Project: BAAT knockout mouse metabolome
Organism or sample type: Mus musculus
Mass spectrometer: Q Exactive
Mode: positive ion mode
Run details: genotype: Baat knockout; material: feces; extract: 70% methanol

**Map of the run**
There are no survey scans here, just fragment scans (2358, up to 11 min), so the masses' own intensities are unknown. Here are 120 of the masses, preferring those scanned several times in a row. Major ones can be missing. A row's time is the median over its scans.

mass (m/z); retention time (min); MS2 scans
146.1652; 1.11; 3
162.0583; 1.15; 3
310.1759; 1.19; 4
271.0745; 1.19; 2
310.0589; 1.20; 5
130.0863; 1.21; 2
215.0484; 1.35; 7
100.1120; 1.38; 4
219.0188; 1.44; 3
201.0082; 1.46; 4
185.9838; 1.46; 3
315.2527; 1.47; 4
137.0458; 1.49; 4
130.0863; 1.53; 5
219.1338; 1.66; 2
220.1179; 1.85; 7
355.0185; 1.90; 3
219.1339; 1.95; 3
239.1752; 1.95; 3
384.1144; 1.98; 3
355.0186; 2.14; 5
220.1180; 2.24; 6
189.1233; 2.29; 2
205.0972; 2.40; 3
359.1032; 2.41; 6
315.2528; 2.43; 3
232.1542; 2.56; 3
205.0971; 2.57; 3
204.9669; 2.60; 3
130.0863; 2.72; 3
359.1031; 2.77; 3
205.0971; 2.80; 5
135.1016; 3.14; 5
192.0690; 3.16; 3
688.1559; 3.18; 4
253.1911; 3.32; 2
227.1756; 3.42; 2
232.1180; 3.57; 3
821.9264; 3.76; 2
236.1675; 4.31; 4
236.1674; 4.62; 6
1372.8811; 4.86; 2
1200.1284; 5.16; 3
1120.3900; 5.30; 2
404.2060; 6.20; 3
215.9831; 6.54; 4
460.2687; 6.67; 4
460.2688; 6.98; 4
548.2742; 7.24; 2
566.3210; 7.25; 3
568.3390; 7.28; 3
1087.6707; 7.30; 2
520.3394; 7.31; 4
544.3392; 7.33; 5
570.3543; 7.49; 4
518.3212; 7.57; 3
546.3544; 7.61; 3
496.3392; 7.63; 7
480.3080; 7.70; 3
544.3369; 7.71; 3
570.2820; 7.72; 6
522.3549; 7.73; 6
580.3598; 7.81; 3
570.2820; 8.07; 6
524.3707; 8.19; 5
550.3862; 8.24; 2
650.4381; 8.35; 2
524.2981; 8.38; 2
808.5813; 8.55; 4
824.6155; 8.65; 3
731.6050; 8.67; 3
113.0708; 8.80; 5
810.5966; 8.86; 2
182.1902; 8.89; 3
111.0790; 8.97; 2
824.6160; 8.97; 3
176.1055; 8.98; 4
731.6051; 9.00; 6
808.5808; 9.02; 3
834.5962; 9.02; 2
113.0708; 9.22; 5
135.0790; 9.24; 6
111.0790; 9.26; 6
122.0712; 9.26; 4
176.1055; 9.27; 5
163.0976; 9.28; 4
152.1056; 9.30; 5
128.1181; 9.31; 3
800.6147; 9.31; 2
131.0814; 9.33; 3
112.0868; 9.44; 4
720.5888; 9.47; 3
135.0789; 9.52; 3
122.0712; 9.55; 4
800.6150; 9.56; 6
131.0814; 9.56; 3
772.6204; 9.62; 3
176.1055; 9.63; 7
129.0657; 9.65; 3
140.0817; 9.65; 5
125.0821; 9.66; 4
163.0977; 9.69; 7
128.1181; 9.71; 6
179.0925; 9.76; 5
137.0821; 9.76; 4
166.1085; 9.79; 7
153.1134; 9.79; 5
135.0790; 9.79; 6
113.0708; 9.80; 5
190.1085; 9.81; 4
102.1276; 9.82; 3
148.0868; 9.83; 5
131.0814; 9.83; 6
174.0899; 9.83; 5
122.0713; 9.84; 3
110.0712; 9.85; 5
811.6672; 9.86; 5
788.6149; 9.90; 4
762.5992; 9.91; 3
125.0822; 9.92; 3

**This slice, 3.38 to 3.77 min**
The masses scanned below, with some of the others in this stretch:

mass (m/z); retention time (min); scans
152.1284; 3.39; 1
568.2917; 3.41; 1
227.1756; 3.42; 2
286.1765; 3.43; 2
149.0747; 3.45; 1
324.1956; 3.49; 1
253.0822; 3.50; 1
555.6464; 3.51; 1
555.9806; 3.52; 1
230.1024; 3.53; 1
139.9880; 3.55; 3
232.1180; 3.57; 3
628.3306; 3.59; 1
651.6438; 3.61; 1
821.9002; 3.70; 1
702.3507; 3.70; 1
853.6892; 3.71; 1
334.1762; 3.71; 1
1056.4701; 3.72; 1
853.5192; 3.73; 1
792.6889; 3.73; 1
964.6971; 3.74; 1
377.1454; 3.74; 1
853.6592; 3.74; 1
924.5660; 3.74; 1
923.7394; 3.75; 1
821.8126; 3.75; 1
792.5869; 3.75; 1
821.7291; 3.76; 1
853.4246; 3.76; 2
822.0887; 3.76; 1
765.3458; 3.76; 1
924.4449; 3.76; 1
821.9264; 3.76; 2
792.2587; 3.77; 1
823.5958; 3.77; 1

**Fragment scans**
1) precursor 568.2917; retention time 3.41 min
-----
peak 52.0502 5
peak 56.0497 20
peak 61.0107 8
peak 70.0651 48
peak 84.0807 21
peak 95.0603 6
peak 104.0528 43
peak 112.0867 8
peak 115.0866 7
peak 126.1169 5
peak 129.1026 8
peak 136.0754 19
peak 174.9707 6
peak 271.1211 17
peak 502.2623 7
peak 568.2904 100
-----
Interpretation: Low-mass fragments fit 136.0754 C8H10NO+, 129.1026 C6H13N2O+, 115.0866 C5H11N2O+, 112.0867 C5H10N3+, 95.0603 C5H7N2+, 84.0807 C5H10N+, 70.0651 C4H8N+, 56.0497 C3H6N+.

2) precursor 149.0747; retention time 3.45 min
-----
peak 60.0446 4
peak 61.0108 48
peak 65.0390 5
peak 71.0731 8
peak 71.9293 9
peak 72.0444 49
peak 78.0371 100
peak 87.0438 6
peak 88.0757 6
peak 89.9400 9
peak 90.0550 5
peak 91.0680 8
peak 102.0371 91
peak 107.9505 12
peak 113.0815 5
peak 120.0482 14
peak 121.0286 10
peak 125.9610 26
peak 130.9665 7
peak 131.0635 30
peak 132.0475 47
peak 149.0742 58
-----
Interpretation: Likely 3-amino-N-(2-sulfanylethyl)propanamide, NCCC(=O)NCCS (C5H12N2OS, [M+H]+). Likely class: Carboxylic acids and derivatives.
Peaks: 60.0446: C2H6NO+ (loss of C3H7NS); 61.0108: C2H5S+ (loss of C3H8N2O); 65.0390: C5H5+; 72.0444: C3H6NO+ (loss of C2H7NS); 78.0371: C2H8NS+ (loss of C3H5NO); 88.0757: C4H10NO+ (loss of CH3NS); 102.0371: C4H8NS+ (loss of CH5NO); 120.0482: C4H10NOS+ (loss of CH3N); 131.0635: C5H11N2S+ (loss of H2O); 132.0475: C5H10NOS+ (loss of NH3); 149.0742: C5H13N2OS+ (precursor)
Possible structures for C5H12N2OS [M+H]+ (probability): 3-amino-N-(2-sulfanylethyl)propanamide, NCCC(=O)NCCS (0.77); none of these (0.23)

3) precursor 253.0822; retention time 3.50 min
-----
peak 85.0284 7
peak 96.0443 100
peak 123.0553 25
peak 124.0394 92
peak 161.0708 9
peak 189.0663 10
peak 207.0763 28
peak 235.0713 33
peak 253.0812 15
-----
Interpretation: Likely 2-(pyridine-2-carbonylamino)pentanedioic acid, O=C(O)CCC(NC(=O)c1ccccn1)C(=O)O (C11H12N2O5, [M+H]+).
Peaks: 85.0284: C4H5O2+; 96.0443: C5H6NO+; 123.0553: C6H7N2O+ from *NC(=O)c1ccccn1; 124.0394: C6H6NO2+; 161.0708: C9H9N2O+ (loss of C2H4O4); 189.0663: C10H9N2O2+ (loss of CH2O2 + H2O); 207.0763: C10H11N2O3+ (loss of CH2O2); 235.0713: C11H11N2O4+ (loss of H2O); 253.0812: C11H13N2O5+ (precursor)
Possible structures for C11H12N2O5 [M+H]+ (probability): 2-(pyridine-2-carbonylamino)pentanedioic acid, O=C(O)CCC(NC(=O)c1ccccn1)C(=O)O (0.74); none of these (0.26)

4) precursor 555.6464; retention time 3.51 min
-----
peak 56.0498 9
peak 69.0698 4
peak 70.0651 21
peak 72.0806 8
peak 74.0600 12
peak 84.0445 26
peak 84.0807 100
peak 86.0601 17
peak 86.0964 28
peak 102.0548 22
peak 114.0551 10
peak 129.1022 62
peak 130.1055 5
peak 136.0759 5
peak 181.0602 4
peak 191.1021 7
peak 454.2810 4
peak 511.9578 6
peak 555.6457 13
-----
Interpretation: Low-mass fragments fit 129.1022 C6H13N2O+, 114.0551 C5H8NO2+, 102.0548 C4H8NO2+, 86.0964 C5H12N+, 86.0601 C4H8NO+, 84.0807 C5H10N+, 84.0445 C4H6NO+, 74.0600 C3H8NO+, 72.0806 C4H10N+, 70.0651 C4H8N+, 56.0498 C3H6N+.

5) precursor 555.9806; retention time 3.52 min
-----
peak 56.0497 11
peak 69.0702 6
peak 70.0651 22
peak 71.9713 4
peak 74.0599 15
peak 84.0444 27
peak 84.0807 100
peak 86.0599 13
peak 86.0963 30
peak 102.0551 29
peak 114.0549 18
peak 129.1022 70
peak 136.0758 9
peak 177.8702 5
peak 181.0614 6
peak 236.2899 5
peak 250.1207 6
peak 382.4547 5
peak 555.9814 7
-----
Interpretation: Low-mass fragments fit 136.0758 C8H10NO+, 129.1022 C6H13N2O+, 114.0549 C5H8NO2+, 102.0551 C4H8NO2+, 86.0963 C5H12N+, 86.0599 C4H8NO+, 84.0807 C5H10N+, 84.0444 C4H6NO+, 74.0599 C3H8NO+, 70.0651 C4H8N+, 69.0702 C5H9+, 56.0497 C3H6N+.

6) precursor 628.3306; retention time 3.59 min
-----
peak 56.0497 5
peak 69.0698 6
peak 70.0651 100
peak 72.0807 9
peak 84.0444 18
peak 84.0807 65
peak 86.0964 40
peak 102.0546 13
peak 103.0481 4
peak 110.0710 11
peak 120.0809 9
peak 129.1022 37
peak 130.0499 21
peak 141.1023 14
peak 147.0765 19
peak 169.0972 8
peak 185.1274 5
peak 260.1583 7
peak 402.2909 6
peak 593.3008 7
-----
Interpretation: Low-mass fragments fit 169.0972 C8H13N2O2+, 147.0765 C5H11N2O3+, 141.1023 C7H13N2O+, 130.0499 C5H8NO3+, 129.1022 C6H13N2O+, 120.0809 C8H10N+, 110.0710 C5H8N3+, 102.0546 C4H8NO2+, 86.0964 C5H12N+, 84.0807 C5H10N+, 84.0444 C4H6NO+, 72.0807 C4H10N+, 70.0651 C4H8N+, 69.0698 C5H9+.

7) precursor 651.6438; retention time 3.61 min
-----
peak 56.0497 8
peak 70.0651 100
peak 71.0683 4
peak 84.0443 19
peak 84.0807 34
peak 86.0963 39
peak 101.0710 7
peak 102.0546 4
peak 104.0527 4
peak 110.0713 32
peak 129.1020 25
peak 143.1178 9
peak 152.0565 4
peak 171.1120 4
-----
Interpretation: Low-mass fragments fit 143.1178 C7H15N2O+, 129.1020 C6H13N2O+, 110.0713 C5H8N3+, 101.0710 C4H9N2O+, 86.0963 C5H12N+, 84.0807 C5H10N+, 84.0443 C4H6NO+, 70.0651 C4H8N+, 56.0497 C3H6N+.

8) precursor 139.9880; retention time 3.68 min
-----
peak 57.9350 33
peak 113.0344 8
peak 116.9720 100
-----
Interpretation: Likely inorganic or metal-containing ion. A better scan would help confirm this.

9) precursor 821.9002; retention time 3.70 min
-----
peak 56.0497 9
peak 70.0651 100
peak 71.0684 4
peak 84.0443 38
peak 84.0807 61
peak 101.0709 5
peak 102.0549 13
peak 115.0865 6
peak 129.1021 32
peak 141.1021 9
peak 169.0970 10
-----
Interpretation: Low-mass fragments fit 169.0970 C8H13N2O2+, 141.1021 C7H13N2O+, 129.1021 C6H13N2O+, 115.0865 C5H11N2O+, 102.0549 C4H8NO2+, 101.0709 C4H9N2O+, 84.0807 C5H10N+, 84.0443 C4H6NO+, 70.0651 C4H8N+, 56.0497 C3H6N+.

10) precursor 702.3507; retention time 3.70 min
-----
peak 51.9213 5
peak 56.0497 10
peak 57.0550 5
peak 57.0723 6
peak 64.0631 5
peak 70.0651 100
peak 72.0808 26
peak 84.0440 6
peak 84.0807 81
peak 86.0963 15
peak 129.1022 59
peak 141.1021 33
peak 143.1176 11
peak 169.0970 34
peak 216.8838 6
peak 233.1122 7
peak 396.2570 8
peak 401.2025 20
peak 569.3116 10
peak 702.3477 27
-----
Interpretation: Likely formula C30H51N7O10S ([M+H]+, ion C30H52N7O10S+).
Peaks: 56.0497: C3H6N+; 70.0651: C4H8N+; 72.0808: C4H10N+; 84.0440: C4H6NO+; 84.0807: C5H10N+; 86.0963: C5H12N+; 129.1022: C6H13N2O+; 141.1021: C7H13N2O+; 143.1176: C7H15N2O+; 169.0970: C8H13N2O2+; 233.1122: C9H17N2O5+; 401.2025: C17H29N4O7+; 702.3477: C30H52N7O10S+ (precursor)

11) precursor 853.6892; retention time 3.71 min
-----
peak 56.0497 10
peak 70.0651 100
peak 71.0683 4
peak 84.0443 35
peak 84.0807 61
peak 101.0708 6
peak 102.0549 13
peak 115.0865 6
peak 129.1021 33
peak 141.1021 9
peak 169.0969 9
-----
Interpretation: Low-mass fragments fit 169.0969 C8H13N2O2+, 141.1021 C7H13N2O+, 129.1021 C6H13N2O+, 115.0865 C5H11N2O+, 102.0549 C4H8NO2+, 101.0708 C4H9N2O+, 84.0807 C5H10N+, 84.0443 C4H6NO+, 70.0651 C4H8N+, 56.0497 C3H6N+.

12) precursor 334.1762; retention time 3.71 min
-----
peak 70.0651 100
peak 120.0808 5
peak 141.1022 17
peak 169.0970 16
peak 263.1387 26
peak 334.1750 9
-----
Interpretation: Likely Ala-Pro-Phe, CC(N)C(=O)N1CCCC1C(=O)NC(Cc1ccccc1)C(=O)O or a close isomer (C17H23N3O4, [M+H]+). Likely class: Polypeptides.
Peaks: 70.0651: C4H8N+; 120.0808: C8H10N+; 141.1022: C7H13N2O+; 169.0970: C8H13N2O2+; 263.1387: C14H19N2O3+ (loss of C3H5NO); 334.1750: C17H24N3O4+ (precursor)

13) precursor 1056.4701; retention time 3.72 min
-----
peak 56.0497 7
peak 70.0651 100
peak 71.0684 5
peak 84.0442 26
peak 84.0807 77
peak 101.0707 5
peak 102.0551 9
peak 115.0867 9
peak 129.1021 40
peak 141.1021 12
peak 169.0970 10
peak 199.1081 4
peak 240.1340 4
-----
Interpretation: Low-mass fragments fit 169.0970 C8H13N2O2+, 141.1021 C7H13N2O+, 129.1021 C6H13N2O+, 115.0867 C5H11N2O+, 102.0551 C4H8NO2+, 84.0807 C5H10N+, 84.0442 C4H6NO+, 70.0651 C4H8N+, 56.0497 C3H6N+.

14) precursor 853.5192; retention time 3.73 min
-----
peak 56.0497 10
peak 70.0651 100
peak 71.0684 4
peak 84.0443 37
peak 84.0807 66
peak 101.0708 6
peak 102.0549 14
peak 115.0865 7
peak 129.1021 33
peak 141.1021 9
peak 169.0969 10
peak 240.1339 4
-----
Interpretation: Low-mass fragments fit 169.0969 C8H13N2O2+, 141.1021 C7H13N2O+, 129.1021 C6H13N2O+, 115.0865 C5H11N2O+, 102.0549 C4H8NO2+, 101.0708 C4H9N2O+, 84.0807 C5H10N+, 84.0443 C4H6NO+, 70.0651 C4H8N+, 56.0497 C3H6N+.

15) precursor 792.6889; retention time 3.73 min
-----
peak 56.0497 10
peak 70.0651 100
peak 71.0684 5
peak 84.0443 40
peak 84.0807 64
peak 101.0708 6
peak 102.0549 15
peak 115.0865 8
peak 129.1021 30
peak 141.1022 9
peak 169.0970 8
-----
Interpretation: Low-mass fragments fit 169.0970 C8H13N2O2+, 141.1022 C7H13N2O+, 129.1021 C6H13N2O+, 115.0865 C5H11N2O+, 102.0549 C4H8NO2+, 101.0708 C4H9N2O+, 84.0807 C5H10N+, 84.0443 C4H6NO+, 70.0651 C4H8N+, 56.0497 C3H6N+.

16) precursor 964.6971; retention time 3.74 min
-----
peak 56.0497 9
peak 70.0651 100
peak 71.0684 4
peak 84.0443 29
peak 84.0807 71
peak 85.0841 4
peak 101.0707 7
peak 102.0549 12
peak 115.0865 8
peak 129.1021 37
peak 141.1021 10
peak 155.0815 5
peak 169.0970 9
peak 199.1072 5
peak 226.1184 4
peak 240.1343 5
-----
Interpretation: Low-mass fragments fit 169.0970 C8H13N2O2+, 141.1021 C7H13N2O+, 129.1021 C6H13N2O+, 115.0865 C5H11N2O+, 102.0549 C4H8NO2+, 101.0707 C4H9N2O+, 84.0807 C5H10N+, 84.0443 C4H6NO+, 70.0651 C4H8N+, 56.0497 C3H6N+.

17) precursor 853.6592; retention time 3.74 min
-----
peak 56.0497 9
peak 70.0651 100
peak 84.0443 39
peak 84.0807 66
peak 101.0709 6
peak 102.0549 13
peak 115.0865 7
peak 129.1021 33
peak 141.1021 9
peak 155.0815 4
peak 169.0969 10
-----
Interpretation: Low-mass fragments fit 169.0969 C8H13N2O2+, 141.1021 C7H13N2O+, 129.1021 C6H13N2O+, 115.0865 C5H11N2O+, 102.0549 C4H8NO2+, 101.0709 C4H9N2O+, 84.0807 C5H10N+, 84.0443 C4H6NO+, 70.0651 C4H8N+, 56.0497 C3H6N+.

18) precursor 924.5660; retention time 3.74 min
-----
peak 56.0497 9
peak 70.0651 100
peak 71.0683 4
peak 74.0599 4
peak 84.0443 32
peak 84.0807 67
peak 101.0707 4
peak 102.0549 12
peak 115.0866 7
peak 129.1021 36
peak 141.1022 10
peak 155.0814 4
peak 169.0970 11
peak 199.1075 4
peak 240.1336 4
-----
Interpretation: Low-mass fragments fit 169.0970 C8H13N2O2+, 141.1022 C7H13N2O+, 129.1021 C6H13N2O+, 115.0866 C5H11N2O+, 102.0549 C4H8NO2+, 84.0807 C5H10N+, 84.0443 C4H6NO+, 70.0651 C4H8N+, 56.0497 C3H6N+.

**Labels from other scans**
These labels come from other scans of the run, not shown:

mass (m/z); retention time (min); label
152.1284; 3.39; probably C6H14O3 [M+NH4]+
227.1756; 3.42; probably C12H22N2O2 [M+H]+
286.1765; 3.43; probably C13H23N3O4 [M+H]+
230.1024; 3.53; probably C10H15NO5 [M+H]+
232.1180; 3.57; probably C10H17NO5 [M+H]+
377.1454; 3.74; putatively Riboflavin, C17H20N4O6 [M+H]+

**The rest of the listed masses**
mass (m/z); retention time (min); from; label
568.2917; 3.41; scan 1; unknown
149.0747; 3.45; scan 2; likely 3-amino-N-(2-sulfanylethyl)propanamide, C5H12N2OS [M+H]+
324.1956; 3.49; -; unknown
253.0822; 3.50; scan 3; likely 2-(pyridine-2-carbonylamino)pentanedioic acid, C11H12N2O5 [M+H]+
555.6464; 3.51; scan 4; unknown
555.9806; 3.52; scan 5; unknown
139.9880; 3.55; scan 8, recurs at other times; probably an inorganic or metal-containing ion (perhaps background, or a peak's tail)
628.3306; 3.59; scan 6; unknown
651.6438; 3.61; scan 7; unknown
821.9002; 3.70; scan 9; unknown
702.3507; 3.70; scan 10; probably C30H51N7O10S [M+H]+
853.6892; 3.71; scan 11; unknown
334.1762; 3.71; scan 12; likely Ala-Pro-Phe or an isomer, C17H23N3O4 [M+H]+
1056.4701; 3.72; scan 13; unknown
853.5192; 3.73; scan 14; unknown
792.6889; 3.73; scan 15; unknown
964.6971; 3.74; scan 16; unknown
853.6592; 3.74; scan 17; unknown
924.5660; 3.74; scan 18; unknown
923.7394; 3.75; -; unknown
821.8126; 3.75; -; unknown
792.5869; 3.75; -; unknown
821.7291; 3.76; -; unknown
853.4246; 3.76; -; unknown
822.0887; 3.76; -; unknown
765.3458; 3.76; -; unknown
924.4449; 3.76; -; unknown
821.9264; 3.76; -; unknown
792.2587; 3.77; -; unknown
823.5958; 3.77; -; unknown